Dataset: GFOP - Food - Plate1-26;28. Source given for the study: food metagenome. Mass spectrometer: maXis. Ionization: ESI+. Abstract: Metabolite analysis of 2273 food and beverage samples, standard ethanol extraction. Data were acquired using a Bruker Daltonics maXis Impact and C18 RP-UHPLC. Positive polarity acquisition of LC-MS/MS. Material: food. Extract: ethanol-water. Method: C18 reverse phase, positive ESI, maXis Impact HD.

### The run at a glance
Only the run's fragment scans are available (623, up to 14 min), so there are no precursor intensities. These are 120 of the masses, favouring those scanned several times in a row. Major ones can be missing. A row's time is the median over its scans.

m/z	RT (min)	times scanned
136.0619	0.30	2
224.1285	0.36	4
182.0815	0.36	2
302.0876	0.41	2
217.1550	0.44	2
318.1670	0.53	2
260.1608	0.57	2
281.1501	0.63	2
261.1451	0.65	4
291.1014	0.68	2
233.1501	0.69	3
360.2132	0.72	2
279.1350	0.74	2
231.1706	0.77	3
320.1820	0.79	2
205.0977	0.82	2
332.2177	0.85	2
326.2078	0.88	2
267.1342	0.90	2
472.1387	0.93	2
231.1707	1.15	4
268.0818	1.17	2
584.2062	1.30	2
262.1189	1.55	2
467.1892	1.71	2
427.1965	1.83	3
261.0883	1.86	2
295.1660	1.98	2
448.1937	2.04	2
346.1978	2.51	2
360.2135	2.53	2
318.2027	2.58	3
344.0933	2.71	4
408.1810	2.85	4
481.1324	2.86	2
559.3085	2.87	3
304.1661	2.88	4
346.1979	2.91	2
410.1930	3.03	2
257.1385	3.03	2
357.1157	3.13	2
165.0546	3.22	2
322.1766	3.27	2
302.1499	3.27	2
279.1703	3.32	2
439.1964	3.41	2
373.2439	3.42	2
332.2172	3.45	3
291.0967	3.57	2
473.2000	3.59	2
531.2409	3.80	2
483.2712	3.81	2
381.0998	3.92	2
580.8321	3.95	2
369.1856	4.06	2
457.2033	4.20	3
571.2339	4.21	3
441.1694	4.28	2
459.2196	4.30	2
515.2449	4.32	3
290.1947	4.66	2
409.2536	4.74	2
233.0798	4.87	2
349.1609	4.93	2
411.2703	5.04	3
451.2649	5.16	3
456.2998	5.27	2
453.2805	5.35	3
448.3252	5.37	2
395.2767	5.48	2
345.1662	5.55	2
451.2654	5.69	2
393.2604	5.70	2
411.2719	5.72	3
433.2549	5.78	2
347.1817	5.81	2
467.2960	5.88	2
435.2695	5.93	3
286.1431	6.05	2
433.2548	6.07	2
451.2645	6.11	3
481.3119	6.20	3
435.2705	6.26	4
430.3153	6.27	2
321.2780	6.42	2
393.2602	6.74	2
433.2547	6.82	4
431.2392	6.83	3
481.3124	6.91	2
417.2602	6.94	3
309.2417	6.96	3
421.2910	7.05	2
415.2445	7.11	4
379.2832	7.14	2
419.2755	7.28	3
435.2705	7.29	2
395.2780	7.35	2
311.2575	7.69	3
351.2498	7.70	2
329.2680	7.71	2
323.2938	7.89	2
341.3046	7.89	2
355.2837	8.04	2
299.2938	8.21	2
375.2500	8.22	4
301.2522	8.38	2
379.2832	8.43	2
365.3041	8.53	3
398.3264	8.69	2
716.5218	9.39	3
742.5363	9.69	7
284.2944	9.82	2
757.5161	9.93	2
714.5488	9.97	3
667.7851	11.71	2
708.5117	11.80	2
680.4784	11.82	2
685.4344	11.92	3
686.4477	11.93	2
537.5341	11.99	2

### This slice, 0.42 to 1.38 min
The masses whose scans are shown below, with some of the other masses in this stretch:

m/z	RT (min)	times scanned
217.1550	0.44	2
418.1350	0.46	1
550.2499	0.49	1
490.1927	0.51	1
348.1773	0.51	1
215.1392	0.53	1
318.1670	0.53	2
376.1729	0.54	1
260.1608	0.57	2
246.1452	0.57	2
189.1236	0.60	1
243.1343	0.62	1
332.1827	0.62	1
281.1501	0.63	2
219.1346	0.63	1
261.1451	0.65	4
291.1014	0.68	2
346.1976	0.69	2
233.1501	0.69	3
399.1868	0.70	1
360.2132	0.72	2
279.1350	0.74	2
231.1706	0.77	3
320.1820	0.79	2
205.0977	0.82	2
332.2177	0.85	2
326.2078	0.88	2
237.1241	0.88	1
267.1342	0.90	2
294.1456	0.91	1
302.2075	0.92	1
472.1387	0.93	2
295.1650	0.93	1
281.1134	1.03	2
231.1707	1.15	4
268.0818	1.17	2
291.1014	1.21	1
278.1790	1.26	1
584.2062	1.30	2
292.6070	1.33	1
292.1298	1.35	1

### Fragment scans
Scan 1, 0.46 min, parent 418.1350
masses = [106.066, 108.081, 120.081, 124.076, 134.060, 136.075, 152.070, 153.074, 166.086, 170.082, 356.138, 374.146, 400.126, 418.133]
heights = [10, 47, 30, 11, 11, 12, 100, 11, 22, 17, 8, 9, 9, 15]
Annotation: Likely Cc1ncc(COC2OC(COC(=O)CC(=O)O)C(O)C(O)C2O)c(CO)c1O or a close isomer (C17H23NO11, [M+H]+). Class: Pyridines and derivatives.

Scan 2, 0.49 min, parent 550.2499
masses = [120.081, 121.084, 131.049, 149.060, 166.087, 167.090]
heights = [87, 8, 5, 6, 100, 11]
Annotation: Tentative composition C25H36N5O9+. This ion alone may not settle the call.

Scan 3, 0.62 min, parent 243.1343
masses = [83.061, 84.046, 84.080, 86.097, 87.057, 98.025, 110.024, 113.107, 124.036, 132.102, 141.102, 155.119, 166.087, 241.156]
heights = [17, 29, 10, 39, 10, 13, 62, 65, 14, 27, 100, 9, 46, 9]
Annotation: Composition C11H19N2O4+; not identified further. Class: Carboxylic acids and derivatives.

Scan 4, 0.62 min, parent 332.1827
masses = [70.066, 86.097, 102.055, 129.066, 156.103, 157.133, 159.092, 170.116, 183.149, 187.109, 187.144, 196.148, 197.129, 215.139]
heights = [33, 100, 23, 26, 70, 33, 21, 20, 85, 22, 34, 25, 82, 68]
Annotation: C14H26N3O6+; most likely C14H25N3O6 as [M+H]+. No structure assigned.

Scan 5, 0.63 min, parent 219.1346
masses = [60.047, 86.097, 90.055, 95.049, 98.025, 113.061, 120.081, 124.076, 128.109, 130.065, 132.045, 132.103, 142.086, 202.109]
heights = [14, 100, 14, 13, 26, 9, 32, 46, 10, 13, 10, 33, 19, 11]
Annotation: C9H19N2O4+; most likely C9H18N2O4 as [M+H]+. No structure assigned. Class: Carboxylic acids and derivatives.

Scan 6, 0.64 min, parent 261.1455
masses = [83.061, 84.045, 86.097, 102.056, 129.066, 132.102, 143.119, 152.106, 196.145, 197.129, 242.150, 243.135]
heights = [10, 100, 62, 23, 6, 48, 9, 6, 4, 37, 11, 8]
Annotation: C11H21N2O5+; most likely C11H20N2O5 as [M+H]+. No structure assigned. Class: Carboxylic acids and derivatives.
Structure candidates for C11H20N2O5 [M+H]+, most likely first:
- glutamylisoleucine, CCC(C)C(NC(=O)C(N)CCC(=O)O)C(=O)O 43%
- Glu-Leu, CC(C)CC(NC(=O)C(N)CCC(=O)O)C(=O)O 3%
- gamma-Glu-Ile, CCC(C)C(NC(=O)CCC(N)C(=O)O)C(=O)O 3%
- something else 51%

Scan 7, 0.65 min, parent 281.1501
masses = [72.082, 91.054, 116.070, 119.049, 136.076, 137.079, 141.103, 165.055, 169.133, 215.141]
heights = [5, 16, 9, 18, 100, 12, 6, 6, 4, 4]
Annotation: Tentative: Tyrosyl-Valine (C14H20N2O4, [M+H]+), CC(C)C(NC(=O)C(N)Cc1ccc(O)cc1)C(=O)O, or a close isomer.

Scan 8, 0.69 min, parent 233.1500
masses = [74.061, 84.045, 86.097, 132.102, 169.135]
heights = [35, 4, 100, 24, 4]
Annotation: Formula C10H20N2O4, ion [M+H]+. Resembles Threonylleucine (CC(C)CC(NC(=O)C(N)C(C)O)C(=O)O) but not peak for peak; possibly an isomer. The isomer Thr-Ile (CCC(C)C(NC(=O)C(N)C(C)O)C(=O)O) fits about as well.

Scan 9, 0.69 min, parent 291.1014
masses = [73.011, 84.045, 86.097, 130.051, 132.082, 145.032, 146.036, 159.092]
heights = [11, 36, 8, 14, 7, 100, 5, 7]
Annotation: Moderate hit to Glutamyl-S-allylcysteine, C=CCSCC(NC(=O)CCC(N)C(=O)O)C(=O)O; C11H18N2O5S as [M+H]+. The formula is firmer than the structure.

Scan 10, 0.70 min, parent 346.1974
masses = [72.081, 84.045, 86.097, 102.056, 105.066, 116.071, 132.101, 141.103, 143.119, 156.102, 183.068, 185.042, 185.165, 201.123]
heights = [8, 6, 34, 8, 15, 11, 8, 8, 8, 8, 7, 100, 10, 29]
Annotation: C15H28N3O6+; most likely C15H27N3O6 as [M+H]+. No structure assigned. A better scan would help confirm this.

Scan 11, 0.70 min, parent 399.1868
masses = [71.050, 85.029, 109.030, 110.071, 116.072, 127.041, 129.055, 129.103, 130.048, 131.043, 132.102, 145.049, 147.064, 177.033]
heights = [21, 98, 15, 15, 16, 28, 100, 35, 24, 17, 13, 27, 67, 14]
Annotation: Low-mass fragments fit 116.072 C5H10NO2+, 85.029 C4H5O2+. Formula: undetermined. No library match.

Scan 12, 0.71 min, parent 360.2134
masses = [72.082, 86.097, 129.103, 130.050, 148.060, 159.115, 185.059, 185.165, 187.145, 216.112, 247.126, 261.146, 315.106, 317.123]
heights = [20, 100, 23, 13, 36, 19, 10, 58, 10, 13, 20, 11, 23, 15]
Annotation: [M+H]+ of C16H29N3O6; a weak lead is Leu-Val-Glu, CC(C)CC(N)C(=O)NC(C(=O)NC(CCC(=O)O)C(=O)O)C(C)C or something close to it. A better scan would help confirm this.
Structure candidates for C16H29N3O6 [M+H]+, most likely first:
- Leu-Val-Glu, CC(C)CC(N)C(=O)NC(C(=O)NC(CCC(=O)O)C(=O)O)C(C)C 26%
- Ile-Val-Glu, CCC(C)C(N)C(=O)NC(C(=O)NC(CCC(=O)O)C(=O)O)C(C)C 11%
- something else 63%

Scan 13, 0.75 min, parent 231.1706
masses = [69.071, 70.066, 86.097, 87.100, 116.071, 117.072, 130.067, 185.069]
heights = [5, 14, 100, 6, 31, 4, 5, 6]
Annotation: [M+H]+ of C11H22N2O3; a weak lead is H-Ile-Val-OH, CCC(C)C(N)C(=O)NC(C(=O)O)C(C)C or something close to it. Class: Carboxylic acids and derivatives.
Structure candidates for C11H22N2O3 [M+H]+, most likely first:
- H-Ile-Val-OH, CCC(C)C(N)C(=O)NC(C(=O)O)C(C)C 11%
- Leucylvaline, CC(C)CC(N)C(=O)NC(C(=O)O)C(C)C 9%
- something else 80%

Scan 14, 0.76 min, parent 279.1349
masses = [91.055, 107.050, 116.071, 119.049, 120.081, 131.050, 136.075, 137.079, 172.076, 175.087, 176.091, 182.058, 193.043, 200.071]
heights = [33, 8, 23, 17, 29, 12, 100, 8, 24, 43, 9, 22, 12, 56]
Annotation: Likely tyrosyl-proline, NC(Cc1ccc(O)cc1)C(=O)N1CCCC1C(=O)O or a close isomer (C14H18N2O4, [M+H]+). Class: Carboxylic acids and derivatives. A better scan would help confirm this.

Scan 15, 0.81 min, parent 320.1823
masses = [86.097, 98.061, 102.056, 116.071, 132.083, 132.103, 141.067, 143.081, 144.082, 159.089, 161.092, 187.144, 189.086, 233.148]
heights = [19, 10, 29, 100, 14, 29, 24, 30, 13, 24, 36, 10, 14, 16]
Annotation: C13H26N3O6+; most likely C13H25N3O6 as [M+H]+. No structure assigned.
Structure candidates for C13H25N3O6 [M+H]+, most likely first:
- Ser-Thr-Ile, CCC(C)C(NC(=O)C(NC(=O)C(N)CO)C(C)O)C(=O)O 14%
- Ser-Thr-Leu, CC(C)CC(NC(=O)C(NC(=O)C(N)CO)C(C)O)C(=O)O 12%
- something else 74%

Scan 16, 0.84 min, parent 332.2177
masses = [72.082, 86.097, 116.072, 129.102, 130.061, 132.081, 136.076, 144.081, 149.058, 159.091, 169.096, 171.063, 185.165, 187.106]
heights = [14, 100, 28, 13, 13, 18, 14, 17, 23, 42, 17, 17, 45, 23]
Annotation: C15H30N3O5+; most likely C15H29N3O5 as [M+H]+. No structure assigned. Class: Polypeptides. A better scan would help confirm this.
Structure candidates for C15H29N3O5 [M+H]+, most likely first:
- Ile-Val-Thr, CCC(C)C(N)C(=O)NC(C(=O)NC(C(=O)O)C(C)O)C(C)C 24%
- Leu-Val-Thr, CC(C)CC(N)C(=O)NC(C(=O)NC(C(=O)O)C(C)O)C(C)C 19%
- something else 57%

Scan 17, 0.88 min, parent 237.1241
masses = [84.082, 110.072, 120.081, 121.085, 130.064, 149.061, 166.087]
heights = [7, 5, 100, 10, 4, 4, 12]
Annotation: C12H17N2O3+; most likely C12H16N2O3 as [M+H]+. No structure assigned. Class: Carboxylic acids and derivatives.
Structure candidates for C12H16N2O3 [M+H]+, most likely first:
- 2-(ethylcarbamoylamino)-3-phenylpropanoic acid, CCNC(=O)NC(Cc1ccccc1)C(=O)O 14%
- Ala-phe, CC(N)C(=O)NC(Cc1ccccc1)C(=O)O 11%
- beta-Ala-Phe, NCCC(=O)NC(Cc1ccccc1)C(=O)O 5%
- something else 70%

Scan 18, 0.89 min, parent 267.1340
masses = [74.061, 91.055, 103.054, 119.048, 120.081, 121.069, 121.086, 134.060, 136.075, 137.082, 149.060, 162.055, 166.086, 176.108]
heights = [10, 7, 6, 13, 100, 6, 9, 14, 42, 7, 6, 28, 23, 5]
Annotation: Tentative composition C13H19N2O4+. Class: Carboxylic acids and derivatives.

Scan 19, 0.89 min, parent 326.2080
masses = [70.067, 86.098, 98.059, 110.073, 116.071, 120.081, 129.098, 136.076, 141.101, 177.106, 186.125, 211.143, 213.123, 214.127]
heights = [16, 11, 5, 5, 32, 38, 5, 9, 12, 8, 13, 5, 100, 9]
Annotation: [M+H]+ of C16H27N3O4; a weak lead is Ile-Pro-Pro, CCC(C)C(N)C(=O)N1CCCC1C(=O)N1CCCC1C(=O)O or something close to it. Class: Polypeptides.
Structure candidates for C16H27N3O4 [M+H]+, most likely first:
- Ile-Pro-Pro, CCC(C)C(N)C(=O)N1CCCC1C(=O)N1CCCC1C(=O)O 34%
- Leu-Pro-Pro, CC(C)CC(N)C(=O)N1CCCC1C(=O)N1CCCC1C(=O)O 30%
- something else 36%

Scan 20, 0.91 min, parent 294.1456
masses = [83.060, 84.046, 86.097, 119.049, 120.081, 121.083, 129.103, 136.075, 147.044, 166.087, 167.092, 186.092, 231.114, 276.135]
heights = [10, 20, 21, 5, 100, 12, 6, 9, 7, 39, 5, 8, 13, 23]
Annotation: Mass differences fit H2O to 276.135. Likely Gln-Phe, NC(=O)CCC(N)C(=O)NC(Cc1ccccc1)C(=O)O or a close isomer (C14H19N3O4, [M+H]+). Class: Carboxylic acids and derivatives.

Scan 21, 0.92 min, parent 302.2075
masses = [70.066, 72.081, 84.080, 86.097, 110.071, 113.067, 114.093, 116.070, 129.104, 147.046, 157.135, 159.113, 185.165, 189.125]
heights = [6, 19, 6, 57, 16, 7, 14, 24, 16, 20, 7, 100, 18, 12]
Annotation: C14H28N3O4+; most likely C14H27N3O4 as [M+H]+. No structure assigned.

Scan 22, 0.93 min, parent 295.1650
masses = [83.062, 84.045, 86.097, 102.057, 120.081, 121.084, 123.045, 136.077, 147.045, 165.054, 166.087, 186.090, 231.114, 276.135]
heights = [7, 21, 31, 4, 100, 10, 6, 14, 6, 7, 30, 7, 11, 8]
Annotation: C15H23N2O4+; most likely C15H22N2O4 as [M+H]+. No structure assigned.
Structure candidates for C15H22N2O4 [M+H]+, most likely first:
- 2-(6-aminohexanoylamino)-3-(4-hydroxyphenyl)propanoic acid, NCCCCCC(=O)NC(Cc1ccc(O)cc1)C(=O)O 14%
- H-Leu-Tyr-OH, CC(C)CC(N)C(=O)NC(Cc1ccc(O)cc1)C(=O)O 13%
- Ile-Tyr, CCC(C)C(N)C(=O)NC(Cc1ccc(O)cc1)C(=O)O 4%
- something else 69%

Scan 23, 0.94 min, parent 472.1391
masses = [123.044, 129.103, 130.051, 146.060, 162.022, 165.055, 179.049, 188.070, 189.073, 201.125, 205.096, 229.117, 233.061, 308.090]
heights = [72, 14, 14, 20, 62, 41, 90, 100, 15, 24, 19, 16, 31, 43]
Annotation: C19H26N3O9S+; most likely C19H25N3O9S as [M+H]+. No structure assigned. Class: Carboxylic acids and derivatives.
Structure candidates for C19H25N3O9S [M+H]+, most likely first:
- O=C(O)CNC(=O)C(CS)NC(=O)CCC(NC(Cc1ccc(O)cc1)C(=O)O)C(=O)O 16%
- NC(CCC(=O)NC(CSC(CC(=O)O)c1ccc(O)cc1)C(=O)NCC(=O)O)C(=O)O (in silico) 7%
- something else 77%

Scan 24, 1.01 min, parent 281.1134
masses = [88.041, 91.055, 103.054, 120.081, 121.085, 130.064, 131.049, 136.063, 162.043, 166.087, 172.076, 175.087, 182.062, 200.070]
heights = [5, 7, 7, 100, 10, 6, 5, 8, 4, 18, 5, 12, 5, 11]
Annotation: [M+H]+ of C13H16N2O5. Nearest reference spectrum Asp-Phe, NC(CC(=O)O)C(=O)NC(Cc1ccccc1)C(=O)O; the fit is partial, so an isomer is as likely.

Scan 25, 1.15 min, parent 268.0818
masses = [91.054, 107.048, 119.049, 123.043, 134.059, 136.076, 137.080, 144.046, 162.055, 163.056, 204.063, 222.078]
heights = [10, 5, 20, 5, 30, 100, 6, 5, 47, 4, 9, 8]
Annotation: C12H14NO6+; most likely C12H13NO6 as [M+H]+. No structure assigned. Class: Carboxylic acids and derivatives.
Structure candidates for C12H13NO6 [M+H]+, most likely first:
- O=C(O)CC(=O)NC(Cc1ccc(O)cc1)C(=O)O (in silico) 16%
- something else 84%

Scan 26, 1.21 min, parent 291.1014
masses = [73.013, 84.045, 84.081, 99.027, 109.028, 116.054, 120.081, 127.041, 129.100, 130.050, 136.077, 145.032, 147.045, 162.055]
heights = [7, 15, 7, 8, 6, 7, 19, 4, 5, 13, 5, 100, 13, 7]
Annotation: C11H19N2O5S+; most likely C11H18N2O5S as [M+H]+. No structure assigned. Class: Carboxylic acids and derivatives.
Structure candidates for C11H18N2O5S [M+H]+, most likely first:
- CC=CSCC(NC(=O)CCC(N)C(=O)O)C(=O)O 50%
- something else 50%

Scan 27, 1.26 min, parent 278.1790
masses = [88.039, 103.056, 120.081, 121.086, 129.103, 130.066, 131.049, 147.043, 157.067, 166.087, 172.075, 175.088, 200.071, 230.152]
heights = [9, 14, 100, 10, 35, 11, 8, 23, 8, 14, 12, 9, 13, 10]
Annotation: Low-mass fragments fit 88.039 C3H6NO2+. Formula: undetermined. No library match.

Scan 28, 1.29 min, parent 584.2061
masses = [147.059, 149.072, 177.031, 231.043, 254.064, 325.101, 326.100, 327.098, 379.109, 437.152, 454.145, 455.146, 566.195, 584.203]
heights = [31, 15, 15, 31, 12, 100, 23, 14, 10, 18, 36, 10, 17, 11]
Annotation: Mass differences fit H2O to 566.195. Tentative composition C21H38N5O10S2+.

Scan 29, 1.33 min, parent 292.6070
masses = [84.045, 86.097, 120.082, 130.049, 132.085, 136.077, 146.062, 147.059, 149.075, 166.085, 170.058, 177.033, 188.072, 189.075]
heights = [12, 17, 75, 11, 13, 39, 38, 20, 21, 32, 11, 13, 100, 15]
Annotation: Low-mass fragments fit 86.097 C5H12N+, 84.045 C4H6NO+. Formula: undetermined. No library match.

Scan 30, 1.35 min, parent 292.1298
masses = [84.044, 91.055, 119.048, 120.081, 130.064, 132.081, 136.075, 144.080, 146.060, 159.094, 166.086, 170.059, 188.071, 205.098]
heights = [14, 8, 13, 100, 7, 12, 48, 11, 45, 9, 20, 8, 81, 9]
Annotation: Composition C14H18N3O4+; not identified further. Class: Carboxylic acids and derivatives.

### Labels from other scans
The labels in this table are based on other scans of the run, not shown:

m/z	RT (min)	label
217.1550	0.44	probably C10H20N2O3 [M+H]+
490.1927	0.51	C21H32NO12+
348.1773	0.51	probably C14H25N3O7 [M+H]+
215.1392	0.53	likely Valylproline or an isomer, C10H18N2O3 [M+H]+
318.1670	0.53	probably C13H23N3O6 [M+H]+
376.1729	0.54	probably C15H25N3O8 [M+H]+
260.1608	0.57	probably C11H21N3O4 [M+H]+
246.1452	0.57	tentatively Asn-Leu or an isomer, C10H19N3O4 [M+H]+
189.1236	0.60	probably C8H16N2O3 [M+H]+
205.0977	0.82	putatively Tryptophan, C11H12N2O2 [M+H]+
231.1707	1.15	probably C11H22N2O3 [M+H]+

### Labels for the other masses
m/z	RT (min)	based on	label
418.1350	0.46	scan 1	likely Cc1ncc(COC2OC(COC(=O)CC(=O)O)C(O)C(O)C2O)c(CO)c1O or an isomer, C17H23NO11 [M+H]+
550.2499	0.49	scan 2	tentatively C25H36N5O9+
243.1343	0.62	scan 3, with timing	probably [M+H-NH3]+ of the molecule that gives 260.1608 (C11H21N3O4)
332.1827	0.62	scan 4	probably C14H25N3O6 [M+H]+
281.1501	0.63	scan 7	tentatively Tyrosyl-Valine or an isomer, C14H20N2O4 [M+H]+
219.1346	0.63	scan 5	probably C9H18N2O4 [M+H]+
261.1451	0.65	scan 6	probably C11H20N2O5 [M+H]+
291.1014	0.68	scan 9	tentatively Glutamyl-S-allylcysteine or an isomer, C11H18N2O5S [M+H]+
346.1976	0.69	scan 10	probably C15H27N3O6 [M+H]+
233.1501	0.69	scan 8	tentatively Threonylleucine or an isomer, C10H20N2O4 [M+H]+
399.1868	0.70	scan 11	not assigned
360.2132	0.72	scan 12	tentatively Leu-Val-Glu or an isomer, C16H29N3O6 [M+H]+
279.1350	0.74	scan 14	likely tyrosyl-proline or an isomer, C14H18N2O4 [M+H]+
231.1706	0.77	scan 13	tentatively H-Ile-Val-OH or an isomer, C11H22N2O3 [M+H]+
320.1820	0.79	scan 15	probably C13H25N3O6 [M+H]+
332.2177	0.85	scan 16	probably C15H29N3O5 [M+H]+
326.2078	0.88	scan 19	tentatively Ile-Pro-Pro or an isomer, C16H27N3O4 [M+H]+
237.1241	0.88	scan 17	probably C12H16N2O3 [M+H]+
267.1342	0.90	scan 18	tentatively C13H19N2O4+
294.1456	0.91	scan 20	likely Gln-Phe or an isomer, C14H19N3O4 [M+H]+
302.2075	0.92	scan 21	probably C14H27N3O4 [M+H]+
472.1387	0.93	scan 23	probably C19H25N3O9S [M+H]+
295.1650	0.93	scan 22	probably C15H22N2O4 [M+H]+
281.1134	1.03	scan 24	tentatively Asp-Phe or an isomer, C13H16N2O5 [M+H]+
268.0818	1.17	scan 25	probably C12H13NO6 [M+H]+
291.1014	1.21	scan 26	probably C11H18N2O5S [M+H]+
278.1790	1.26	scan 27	not assigned
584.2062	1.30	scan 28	tentatively C21H38N5O10S2+
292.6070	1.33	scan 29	not assigned
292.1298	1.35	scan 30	C14H18N3O4+

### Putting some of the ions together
- At 0.57 min, 2 masses probably come from one molecule, C11H21N3O4: 260.1608 [M+H]+ and 243.1343 [M+H-NH3]+.